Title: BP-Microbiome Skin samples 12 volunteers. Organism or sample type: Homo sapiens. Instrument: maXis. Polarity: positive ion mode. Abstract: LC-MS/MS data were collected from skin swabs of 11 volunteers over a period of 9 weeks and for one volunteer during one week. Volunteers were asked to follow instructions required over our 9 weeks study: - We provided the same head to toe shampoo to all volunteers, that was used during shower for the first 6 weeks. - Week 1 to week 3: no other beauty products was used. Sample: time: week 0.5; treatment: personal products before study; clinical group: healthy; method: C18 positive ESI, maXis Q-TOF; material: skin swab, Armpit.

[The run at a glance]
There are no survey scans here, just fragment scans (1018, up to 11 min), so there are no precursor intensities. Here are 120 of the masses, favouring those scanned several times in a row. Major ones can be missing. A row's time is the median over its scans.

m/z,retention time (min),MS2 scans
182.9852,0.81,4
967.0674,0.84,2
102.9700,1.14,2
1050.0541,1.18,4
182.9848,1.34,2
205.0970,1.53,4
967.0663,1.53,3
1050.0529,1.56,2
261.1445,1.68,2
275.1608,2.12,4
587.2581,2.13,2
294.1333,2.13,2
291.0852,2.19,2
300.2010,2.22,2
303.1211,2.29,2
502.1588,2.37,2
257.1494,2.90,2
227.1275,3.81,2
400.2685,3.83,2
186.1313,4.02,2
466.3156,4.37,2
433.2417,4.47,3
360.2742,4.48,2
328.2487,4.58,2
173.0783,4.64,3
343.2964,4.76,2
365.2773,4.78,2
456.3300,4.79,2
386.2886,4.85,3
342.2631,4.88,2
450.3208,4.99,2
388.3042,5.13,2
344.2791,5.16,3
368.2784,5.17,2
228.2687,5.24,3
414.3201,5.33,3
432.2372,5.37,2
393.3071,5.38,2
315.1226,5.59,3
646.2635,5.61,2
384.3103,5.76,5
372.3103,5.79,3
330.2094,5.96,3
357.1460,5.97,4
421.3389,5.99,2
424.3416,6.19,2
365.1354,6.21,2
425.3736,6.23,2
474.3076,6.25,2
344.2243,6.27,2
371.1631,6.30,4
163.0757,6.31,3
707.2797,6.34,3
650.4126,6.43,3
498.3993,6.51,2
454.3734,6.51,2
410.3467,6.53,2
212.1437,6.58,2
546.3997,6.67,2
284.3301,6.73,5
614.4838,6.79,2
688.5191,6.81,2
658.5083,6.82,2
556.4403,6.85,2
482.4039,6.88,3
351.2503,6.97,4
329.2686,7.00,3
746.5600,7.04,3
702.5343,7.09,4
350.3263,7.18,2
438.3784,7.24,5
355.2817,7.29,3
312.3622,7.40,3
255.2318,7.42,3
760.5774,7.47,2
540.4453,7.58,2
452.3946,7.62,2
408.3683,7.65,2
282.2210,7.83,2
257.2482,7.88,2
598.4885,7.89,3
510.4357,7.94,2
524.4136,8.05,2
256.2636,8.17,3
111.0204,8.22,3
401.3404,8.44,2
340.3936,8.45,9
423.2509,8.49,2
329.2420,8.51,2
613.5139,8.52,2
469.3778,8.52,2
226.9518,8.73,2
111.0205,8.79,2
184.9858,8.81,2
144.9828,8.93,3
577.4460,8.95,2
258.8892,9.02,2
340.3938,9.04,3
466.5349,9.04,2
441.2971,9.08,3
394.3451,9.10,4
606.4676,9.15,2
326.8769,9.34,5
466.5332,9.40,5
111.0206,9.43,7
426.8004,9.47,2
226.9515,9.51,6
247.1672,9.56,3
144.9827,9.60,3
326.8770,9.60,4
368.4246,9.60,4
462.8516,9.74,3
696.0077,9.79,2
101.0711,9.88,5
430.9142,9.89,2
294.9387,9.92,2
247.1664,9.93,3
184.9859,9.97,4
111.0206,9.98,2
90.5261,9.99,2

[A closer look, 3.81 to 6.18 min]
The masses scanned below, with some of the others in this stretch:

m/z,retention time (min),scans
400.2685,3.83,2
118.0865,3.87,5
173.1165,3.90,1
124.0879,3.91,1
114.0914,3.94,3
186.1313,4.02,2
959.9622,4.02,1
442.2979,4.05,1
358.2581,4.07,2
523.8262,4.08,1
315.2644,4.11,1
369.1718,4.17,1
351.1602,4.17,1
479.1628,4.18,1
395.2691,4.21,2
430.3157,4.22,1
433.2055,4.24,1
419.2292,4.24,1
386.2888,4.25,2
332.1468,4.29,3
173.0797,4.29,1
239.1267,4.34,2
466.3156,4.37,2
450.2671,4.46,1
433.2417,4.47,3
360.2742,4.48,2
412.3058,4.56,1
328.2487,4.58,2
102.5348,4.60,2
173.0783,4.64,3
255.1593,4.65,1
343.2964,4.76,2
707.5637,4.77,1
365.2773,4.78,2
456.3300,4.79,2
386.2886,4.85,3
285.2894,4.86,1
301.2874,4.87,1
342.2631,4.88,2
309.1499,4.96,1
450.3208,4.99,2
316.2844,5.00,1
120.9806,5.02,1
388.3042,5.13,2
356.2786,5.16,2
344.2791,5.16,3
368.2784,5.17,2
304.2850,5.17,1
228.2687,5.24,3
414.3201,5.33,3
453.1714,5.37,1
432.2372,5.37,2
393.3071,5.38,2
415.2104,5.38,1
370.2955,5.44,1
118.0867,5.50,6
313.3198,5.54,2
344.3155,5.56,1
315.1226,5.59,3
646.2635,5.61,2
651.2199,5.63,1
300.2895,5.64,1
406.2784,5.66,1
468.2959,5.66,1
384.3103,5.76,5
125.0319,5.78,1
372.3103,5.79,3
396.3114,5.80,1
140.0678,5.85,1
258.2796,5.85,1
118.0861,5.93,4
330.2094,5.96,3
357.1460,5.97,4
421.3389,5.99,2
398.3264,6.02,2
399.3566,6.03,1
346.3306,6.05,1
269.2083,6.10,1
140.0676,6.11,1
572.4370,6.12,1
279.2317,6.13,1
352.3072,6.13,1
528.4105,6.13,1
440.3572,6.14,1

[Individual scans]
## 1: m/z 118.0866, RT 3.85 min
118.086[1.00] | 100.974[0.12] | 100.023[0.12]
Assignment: Tentative composition C5H12NO2+.

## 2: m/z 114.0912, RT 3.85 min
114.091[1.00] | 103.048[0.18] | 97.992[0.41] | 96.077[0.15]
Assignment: Tentative composition C6H12NO+.

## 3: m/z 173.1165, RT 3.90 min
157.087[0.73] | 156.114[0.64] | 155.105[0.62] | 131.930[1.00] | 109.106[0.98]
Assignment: Ion formula C9H17O3+; adduct and structure open. A better scan would help confirm this.

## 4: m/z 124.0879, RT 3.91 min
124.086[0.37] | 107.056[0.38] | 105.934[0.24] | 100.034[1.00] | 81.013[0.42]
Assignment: Tentative composition C6H10N3+. A better scan would help confirm this. Some main peaks are unassigned, so the spectrum may be mixed.

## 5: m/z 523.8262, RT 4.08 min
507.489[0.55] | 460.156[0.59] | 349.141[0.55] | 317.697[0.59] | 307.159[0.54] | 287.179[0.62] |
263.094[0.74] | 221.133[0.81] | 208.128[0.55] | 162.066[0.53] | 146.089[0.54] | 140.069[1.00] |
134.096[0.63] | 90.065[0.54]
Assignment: Fragments with one fitting formula: 134.096 C9H12N+. No confident formula. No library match.

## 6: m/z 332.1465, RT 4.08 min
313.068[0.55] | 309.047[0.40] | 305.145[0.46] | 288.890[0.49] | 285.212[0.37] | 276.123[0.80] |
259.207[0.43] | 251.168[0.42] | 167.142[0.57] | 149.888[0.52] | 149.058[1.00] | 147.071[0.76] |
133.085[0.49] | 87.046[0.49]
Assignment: Tentative composition C18H22NO5+. A better scan would help confirm this. Some main peaks are unassigned, so the spectrum may be mixed.

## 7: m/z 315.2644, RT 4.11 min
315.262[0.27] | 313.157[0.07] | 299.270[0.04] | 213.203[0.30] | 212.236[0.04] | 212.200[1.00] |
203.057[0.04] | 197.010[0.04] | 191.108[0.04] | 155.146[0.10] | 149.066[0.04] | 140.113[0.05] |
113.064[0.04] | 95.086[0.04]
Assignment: Ion formula C17H35N2O3+; adduct and structure open. A better scan would help confirm this. Confidence 0.97.
Annotated peaks:
  212.200 = C13H26NO+
  212.236 = C14H30N+
  315.262 = C17H35N2O3+ (precursor)
Ranked candidates for C17H34N2O3 [M+H]+:
  48% 2-[3-(decanoylamino)propyl-dimethylazaniumyl]acetate, CCCCCCCCCC(=O)NCCC[N+](C)(C)CC(=O)[O-]
  52% none of these

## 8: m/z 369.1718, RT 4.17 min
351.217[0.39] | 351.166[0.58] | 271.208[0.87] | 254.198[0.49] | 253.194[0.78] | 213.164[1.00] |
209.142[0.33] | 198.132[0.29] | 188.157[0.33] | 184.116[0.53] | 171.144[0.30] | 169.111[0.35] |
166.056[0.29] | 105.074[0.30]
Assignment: Tentative composition C19H29O5S+. Some main peaks are unassigned, so the spectrum may be mixed.

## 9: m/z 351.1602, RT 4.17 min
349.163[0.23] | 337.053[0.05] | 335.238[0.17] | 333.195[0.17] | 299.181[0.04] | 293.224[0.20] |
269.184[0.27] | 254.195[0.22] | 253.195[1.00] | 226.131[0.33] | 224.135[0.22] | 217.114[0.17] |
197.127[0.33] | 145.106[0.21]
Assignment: Tentative composition C19H27O4S+. A better scan would help confirm this. Some main peaks are unassigned, so the spectrum may be mixed.

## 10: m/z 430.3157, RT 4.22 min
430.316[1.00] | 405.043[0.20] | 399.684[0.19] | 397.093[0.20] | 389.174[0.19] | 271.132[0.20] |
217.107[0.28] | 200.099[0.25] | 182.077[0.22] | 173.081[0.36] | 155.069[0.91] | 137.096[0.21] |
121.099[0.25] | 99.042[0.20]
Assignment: Tentative composition C23H44NO6+.

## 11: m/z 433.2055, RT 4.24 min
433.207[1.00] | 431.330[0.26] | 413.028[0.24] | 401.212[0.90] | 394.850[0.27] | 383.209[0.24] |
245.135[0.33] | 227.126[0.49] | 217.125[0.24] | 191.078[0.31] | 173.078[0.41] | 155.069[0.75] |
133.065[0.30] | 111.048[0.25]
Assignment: Ion formula C20H33O10+; adduct and structure open. A better scan would help confirm this. Some main peaks are unassigned, so the spectrum may be mixed.

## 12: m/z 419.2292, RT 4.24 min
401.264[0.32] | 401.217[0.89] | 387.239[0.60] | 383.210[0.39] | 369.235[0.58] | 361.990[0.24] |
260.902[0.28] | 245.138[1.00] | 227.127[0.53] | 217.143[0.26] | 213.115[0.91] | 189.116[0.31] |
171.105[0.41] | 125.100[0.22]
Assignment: Mass differences fit H2O to 401.217, 2 H2O to 383.210. Candidate ion formulas, none certain: C21H31N4O5+ 0.14. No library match.

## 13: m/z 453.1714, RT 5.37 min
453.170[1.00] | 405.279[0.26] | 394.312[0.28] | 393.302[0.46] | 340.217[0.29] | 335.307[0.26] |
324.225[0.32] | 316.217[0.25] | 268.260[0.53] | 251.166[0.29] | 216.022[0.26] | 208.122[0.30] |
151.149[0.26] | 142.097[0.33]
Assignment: Tentative composition C24H30KO6+. This ion alone may not settle the call. Some main peaks are unassigned, so the spectrum may be mixed.

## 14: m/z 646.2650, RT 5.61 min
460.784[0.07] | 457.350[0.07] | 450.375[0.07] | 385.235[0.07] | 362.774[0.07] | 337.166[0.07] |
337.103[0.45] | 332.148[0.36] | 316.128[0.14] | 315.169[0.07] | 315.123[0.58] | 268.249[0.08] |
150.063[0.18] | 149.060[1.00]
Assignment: Likely Diethylene glycol dibenzoate, O=C(OCCOCCOC(=O)c1ccccc1)c1ccccc1 (C18H18O5, [2M+NH4]+). This ion alone may not settle the call. Confidence 0.82.
Annotated peaks:
  149.060 = C9H9O2+ (piece *CCOC(=O)c1ccccc1)
  315.123 = C18H19O5+
  332.148 = C18H22NO5+
  337.166 = C18H25O6+
  385.235 = C24H33O4+

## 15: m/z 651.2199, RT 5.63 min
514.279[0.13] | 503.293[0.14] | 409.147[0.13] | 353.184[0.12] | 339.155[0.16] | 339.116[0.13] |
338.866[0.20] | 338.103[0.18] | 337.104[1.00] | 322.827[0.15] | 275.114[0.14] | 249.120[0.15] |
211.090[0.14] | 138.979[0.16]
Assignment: Appears at about the same time as scan 14, and together they fit one molecule, C18H18O5, as [2M+NH4]+ there and [2M+Na]+ here. That would make the ion C36H36NaO10+.

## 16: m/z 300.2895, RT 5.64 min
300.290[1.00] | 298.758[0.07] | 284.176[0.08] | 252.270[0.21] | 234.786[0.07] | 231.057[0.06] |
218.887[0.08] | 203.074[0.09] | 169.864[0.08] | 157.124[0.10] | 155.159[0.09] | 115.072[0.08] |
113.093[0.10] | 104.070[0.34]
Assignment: Ion formula C18H38NO2+; adduct and structure open.

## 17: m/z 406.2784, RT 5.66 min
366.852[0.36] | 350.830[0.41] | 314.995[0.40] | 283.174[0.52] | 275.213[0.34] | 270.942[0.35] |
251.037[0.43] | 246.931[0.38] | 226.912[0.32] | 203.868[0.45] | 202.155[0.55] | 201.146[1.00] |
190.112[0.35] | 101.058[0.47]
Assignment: Tentative composition C20H40NO7+. A better scan would help confirm this. Some main peaks are unassigned, so the spectrum may be mixed.

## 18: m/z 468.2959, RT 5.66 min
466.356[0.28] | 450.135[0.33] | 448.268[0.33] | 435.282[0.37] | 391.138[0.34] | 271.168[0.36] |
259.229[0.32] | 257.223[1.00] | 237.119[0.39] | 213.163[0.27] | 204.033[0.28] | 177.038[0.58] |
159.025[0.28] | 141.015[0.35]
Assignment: Tentative composition C25H42NO7+. Some main peaks are unassigned, so the spectrum may be mixed.

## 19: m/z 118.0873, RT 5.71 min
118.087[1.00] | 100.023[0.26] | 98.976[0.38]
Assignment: Tentative composition C5H12NO2+. A better scan would help confirm this.

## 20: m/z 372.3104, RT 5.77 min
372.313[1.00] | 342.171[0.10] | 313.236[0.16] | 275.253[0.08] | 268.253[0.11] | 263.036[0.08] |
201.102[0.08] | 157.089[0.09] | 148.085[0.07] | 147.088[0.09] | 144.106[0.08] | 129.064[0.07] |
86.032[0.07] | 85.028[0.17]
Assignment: Tentative composition C21H42NO4+. A better scan would help confirm this.

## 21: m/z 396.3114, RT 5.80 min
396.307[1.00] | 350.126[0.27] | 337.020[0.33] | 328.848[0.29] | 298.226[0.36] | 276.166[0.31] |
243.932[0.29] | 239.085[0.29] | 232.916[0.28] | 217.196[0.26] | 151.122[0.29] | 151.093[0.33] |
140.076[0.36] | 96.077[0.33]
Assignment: Tentative composition C23H42NO4+. A better scan would help confirm this. Some main peaks are unassigned, so the spectrum may be mixed.

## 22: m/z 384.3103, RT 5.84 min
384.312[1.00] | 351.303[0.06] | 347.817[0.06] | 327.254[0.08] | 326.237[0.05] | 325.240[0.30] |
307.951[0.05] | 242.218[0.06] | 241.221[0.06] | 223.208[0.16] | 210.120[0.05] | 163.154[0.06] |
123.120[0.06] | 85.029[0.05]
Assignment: Ion formula C22H42NO4+; adduct and structure open.

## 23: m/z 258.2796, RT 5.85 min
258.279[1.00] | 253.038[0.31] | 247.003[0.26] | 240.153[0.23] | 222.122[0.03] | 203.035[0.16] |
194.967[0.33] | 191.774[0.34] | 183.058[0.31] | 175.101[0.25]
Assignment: Tentative composition C16H36NO+. A better scan would help confirm this. Some main peaks are unassigned, so the spectrum may be mixed.

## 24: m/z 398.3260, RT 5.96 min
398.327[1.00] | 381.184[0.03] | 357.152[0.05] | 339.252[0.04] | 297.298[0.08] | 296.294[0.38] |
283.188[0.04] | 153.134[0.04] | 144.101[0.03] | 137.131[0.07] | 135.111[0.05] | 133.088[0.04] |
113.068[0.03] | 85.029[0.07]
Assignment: Tentative composition C23H44NO4+. Confidence 0.54. Class: Fatty Acyls.
Annotated peaks:
  85.029 = C4H5O2+
  137.131 = C10H17+
  144.101 = C7H14NO2+
  283.188 = C16H27O4+
  296.294 = C19H38NO+
  339.252 = C20H35O4+
  398.327 = C23H44NO4+ (precursor)

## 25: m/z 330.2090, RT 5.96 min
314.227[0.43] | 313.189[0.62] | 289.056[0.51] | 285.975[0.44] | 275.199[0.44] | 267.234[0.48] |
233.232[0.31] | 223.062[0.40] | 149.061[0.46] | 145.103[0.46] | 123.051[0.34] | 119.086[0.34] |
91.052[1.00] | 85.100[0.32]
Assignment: Fragments with one fitting formula: 119.086 C9H11+, 85.100 C6H13+. No confident formula. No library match.

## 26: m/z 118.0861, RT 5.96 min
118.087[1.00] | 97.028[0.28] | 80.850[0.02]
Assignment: Tentative composition C5H12NO2+. A better scan would help confirm this.

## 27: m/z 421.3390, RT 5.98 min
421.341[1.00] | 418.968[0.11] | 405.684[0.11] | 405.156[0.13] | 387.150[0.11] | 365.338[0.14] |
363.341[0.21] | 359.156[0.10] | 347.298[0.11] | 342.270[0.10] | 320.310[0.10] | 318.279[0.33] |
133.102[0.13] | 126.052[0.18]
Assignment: Tentative composition C23H46N2NaO3+. A better scan would help confirm this.

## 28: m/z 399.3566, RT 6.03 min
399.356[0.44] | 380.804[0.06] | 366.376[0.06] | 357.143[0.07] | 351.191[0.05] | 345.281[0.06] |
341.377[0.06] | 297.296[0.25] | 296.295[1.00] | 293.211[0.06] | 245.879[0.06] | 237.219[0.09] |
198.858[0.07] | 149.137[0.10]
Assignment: Tentative composition C23H47N2O3+. Confidence 0.52.
Annotated peaks:
  237.219 = C16H29O+
  296.295 = C19H38NO+
  399.356 = C23H47N2O3+ (precursor)
Ranked candidates for C23H46N2O3 [M+H]+:
  50% pendecamaine, CCCCCCCCCCCCCCCC(=O)NCCC[N+](C)(C)CC(=O)[O-]
  50% none of these

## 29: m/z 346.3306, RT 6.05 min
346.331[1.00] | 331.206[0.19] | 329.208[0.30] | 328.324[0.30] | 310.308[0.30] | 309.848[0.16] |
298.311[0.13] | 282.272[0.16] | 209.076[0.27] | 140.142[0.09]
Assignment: Ion formula C20H44NO3+; adduct and structure open. A better scan would help confirm this.

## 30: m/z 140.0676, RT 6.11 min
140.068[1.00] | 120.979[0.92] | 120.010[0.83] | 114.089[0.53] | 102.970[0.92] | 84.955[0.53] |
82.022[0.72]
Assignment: Tentative composition C5H11NNaO2+. This ion alone may not settle the call. Some main peaks are unassigned, so the spectrum may be mixed.

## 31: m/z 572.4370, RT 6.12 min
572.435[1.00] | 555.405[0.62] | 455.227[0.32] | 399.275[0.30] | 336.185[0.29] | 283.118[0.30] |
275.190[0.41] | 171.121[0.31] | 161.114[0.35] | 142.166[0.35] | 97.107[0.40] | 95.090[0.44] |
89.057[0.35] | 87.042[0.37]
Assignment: Tentative composition C28H62NO10+. The call may need more than this one scan. Some main peaks are unassigned, so the spectrum may be mixed.

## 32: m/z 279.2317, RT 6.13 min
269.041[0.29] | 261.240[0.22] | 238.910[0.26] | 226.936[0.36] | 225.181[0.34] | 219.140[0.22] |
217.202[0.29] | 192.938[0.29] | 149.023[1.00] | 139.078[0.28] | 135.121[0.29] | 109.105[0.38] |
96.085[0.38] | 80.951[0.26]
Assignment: Ion formula C18H31O2+; adduct and structure open. A better scan would help confirm this. Some main peaks are unassigned, so the spectrum may be mixed.

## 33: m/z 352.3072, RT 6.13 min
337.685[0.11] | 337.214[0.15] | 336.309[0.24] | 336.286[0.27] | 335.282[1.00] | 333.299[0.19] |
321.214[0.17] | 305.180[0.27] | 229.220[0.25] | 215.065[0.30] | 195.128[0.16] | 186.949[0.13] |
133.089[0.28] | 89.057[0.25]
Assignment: Ion formula C18H42NO5+; adduct and structure open. A better scan would help confirm this.

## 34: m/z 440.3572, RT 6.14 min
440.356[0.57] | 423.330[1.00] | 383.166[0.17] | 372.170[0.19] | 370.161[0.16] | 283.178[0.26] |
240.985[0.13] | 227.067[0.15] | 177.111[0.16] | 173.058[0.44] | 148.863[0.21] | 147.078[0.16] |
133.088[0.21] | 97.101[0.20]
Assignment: Mass differences fit NH3 to 423.330. Fragments with one fitting formula: 97.101 C7H13+. No confident formula. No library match.

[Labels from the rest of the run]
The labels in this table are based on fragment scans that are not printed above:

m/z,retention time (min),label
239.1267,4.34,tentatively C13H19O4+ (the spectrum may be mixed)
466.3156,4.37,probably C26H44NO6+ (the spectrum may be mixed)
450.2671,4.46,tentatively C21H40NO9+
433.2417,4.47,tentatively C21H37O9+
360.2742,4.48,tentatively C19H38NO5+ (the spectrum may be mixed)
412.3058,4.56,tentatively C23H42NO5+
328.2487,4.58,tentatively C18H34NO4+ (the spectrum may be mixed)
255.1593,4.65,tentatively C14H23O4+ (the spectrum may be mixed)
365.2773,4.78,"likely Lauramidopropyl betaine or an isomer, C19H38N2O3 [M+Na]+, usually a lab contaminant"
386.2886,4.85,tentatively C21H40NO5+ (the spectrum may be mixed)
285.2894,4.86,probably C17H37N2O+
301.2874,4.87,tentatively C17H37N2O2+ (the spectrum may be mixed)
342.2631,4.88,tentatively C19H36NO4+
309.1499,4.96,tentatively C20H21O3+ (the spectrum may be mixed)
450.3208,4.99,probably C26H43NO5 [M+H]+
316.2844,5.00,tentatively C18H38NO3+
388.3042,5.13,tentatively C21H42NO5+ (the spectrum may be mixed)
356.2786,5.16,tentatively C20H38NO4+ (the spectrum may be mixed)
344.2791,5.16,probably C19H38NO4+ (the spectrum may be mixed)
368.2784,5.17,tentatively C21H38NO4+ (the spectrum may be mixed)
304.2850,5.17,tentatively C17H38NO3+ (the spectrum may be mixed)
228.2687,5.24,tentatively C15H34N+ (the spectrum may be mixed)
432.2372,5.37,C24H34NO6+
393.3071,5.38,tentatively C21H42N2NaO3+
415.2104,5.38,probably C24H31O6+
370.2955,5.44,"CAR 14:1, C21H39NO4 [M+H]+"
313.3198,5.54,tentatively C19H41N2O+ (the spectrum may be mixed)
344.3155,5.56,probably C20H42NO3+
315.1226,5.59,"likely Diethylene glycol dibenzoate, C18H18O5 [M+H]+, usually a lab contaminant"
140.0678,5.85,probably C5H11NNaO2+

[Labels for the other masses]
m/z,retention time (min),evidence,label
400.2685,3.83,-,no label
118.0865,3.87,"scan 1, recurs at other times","tentatively C5H12NO2+ (perhaps background, or a peak's tail)"
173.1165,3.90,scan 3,probably C9H17O3+
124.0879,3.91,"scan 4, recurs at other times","tentatively C6H10N3+ (the spectrum may be mixed) (perhaps background, or a peak's tail)"
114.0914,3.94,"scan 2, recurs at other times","tentatively C6H12NO+ (perhaps background, or a peak's tail)"
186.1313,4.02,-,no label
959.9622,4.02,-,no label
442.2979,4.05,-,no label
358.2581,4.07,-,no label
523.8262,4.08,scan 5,no label
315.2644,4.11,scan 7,probably C17H35N2O3+
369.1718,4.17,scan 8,tentatively C19H29O5S+ (the spectrum may be mixed)
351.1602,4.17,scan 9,tentatively C19H27O4S+ (the spectrum may be mixed)
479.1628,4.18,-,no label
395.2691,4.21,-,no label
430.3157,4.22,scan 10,tentatively C23H44NO6+
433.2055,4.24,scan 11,probably C20H33O10+ (the spectrum may be mixed)
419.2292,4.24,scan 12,no label
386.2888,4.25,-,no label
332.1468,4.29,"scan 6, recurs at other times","tentatively C18H22NO5+ (the spectrum may be mixed) (perhaps background, or a peak's tail)"
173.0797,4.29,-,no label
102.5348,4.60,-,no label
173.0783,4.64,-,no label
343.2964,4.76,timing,"probably [M+H]+ of the molecule that gives 365.2773 (likely Lauramidopropyl betaine or an isomer), usually a lab contaminant"
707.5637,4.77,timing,"probably [2M+Na]+ of the molecule that gives 365.2773 (likely Lauramidopropyl betaine or an isomer), usually a lab contaminant"
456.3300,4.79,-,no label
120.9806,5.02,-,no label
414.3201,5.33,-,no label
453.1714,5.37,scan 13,tentatively C24H30KO6+ (the spectrum may be mixed)
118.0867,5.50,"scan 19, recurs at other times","tentatively C5H12NO2+ (perhaps background, or a peak's tail)"
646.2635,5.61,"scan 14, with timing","probably [2M+NH4]+ of the molecule that gives 315.1226 (likely Diethylene glycol dibenzoate), usually a lab contaminant"
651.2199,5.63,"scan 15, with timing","probably [2M+Na]+ of the molecule that gives 315.1226 (likely Diethylene glycol dibenzoate), usually a lab contaminant"
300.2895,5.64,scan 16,probably C18H38NO2+
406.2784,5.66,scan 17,tentatively C20H40NO7+ (the spectrum may be mixed)
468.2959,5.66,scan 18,tentatively C25H42NO7+ (the spectrum may be mixed)
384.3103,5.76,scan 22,probably C22H42NO4+
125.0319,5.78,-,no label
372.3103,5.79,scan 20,tentatively C21H42NO4+
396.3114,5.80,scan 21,tentatively C23H42NO4+ (the spectrum may be mixed)
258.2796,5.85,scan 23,tentatively C16H36NO+ (the spectrum may be mixed)
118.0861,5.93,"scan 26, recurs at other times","tentatively C5H12NO2+ (perhaps background, or a peak's tail)"
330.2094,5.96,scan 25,no label
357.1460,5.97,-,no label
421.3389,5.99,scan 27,tentatively C23H46N2NaO3+
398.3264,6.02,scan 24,tentatively C23H44NO4+
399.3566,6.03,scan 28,tentatively C23H47N2O3+
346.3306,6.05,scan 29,probably C20H44NO3+
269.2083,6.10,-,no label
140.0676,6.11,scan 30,tentatively C5H11NNaO2+ (the spectrum may be mixed)
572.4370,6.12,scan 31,tentatively C28H62NO10+ (the spectrum may be mixed)
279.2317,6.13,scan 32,probably C18H31O2+ (the spectrum may be mixed)
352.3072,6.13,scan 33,probably C18H42NO5+
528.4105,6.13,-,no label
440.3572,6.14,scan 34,no label

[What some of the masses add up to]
- At 4.78 min, 3 masses probably come from one molecule, likely Lauramidopropyl betaine or an isomer (C19H38N2O3), usually a lab contaminant: 365.2773 [M+Na]+, 343.2964 [M+H]+ and 707.5637 [2M+Na]+.
- At 5.59 min, 3 masses probably come from one molecule, likely Diethylene glycol dibenzoate (C18H18O5), usually a lab contaminant: 315.1226 [M+H]+, 651.2199 [2M+Na]+ and 646.2635 [2M+NH4]+.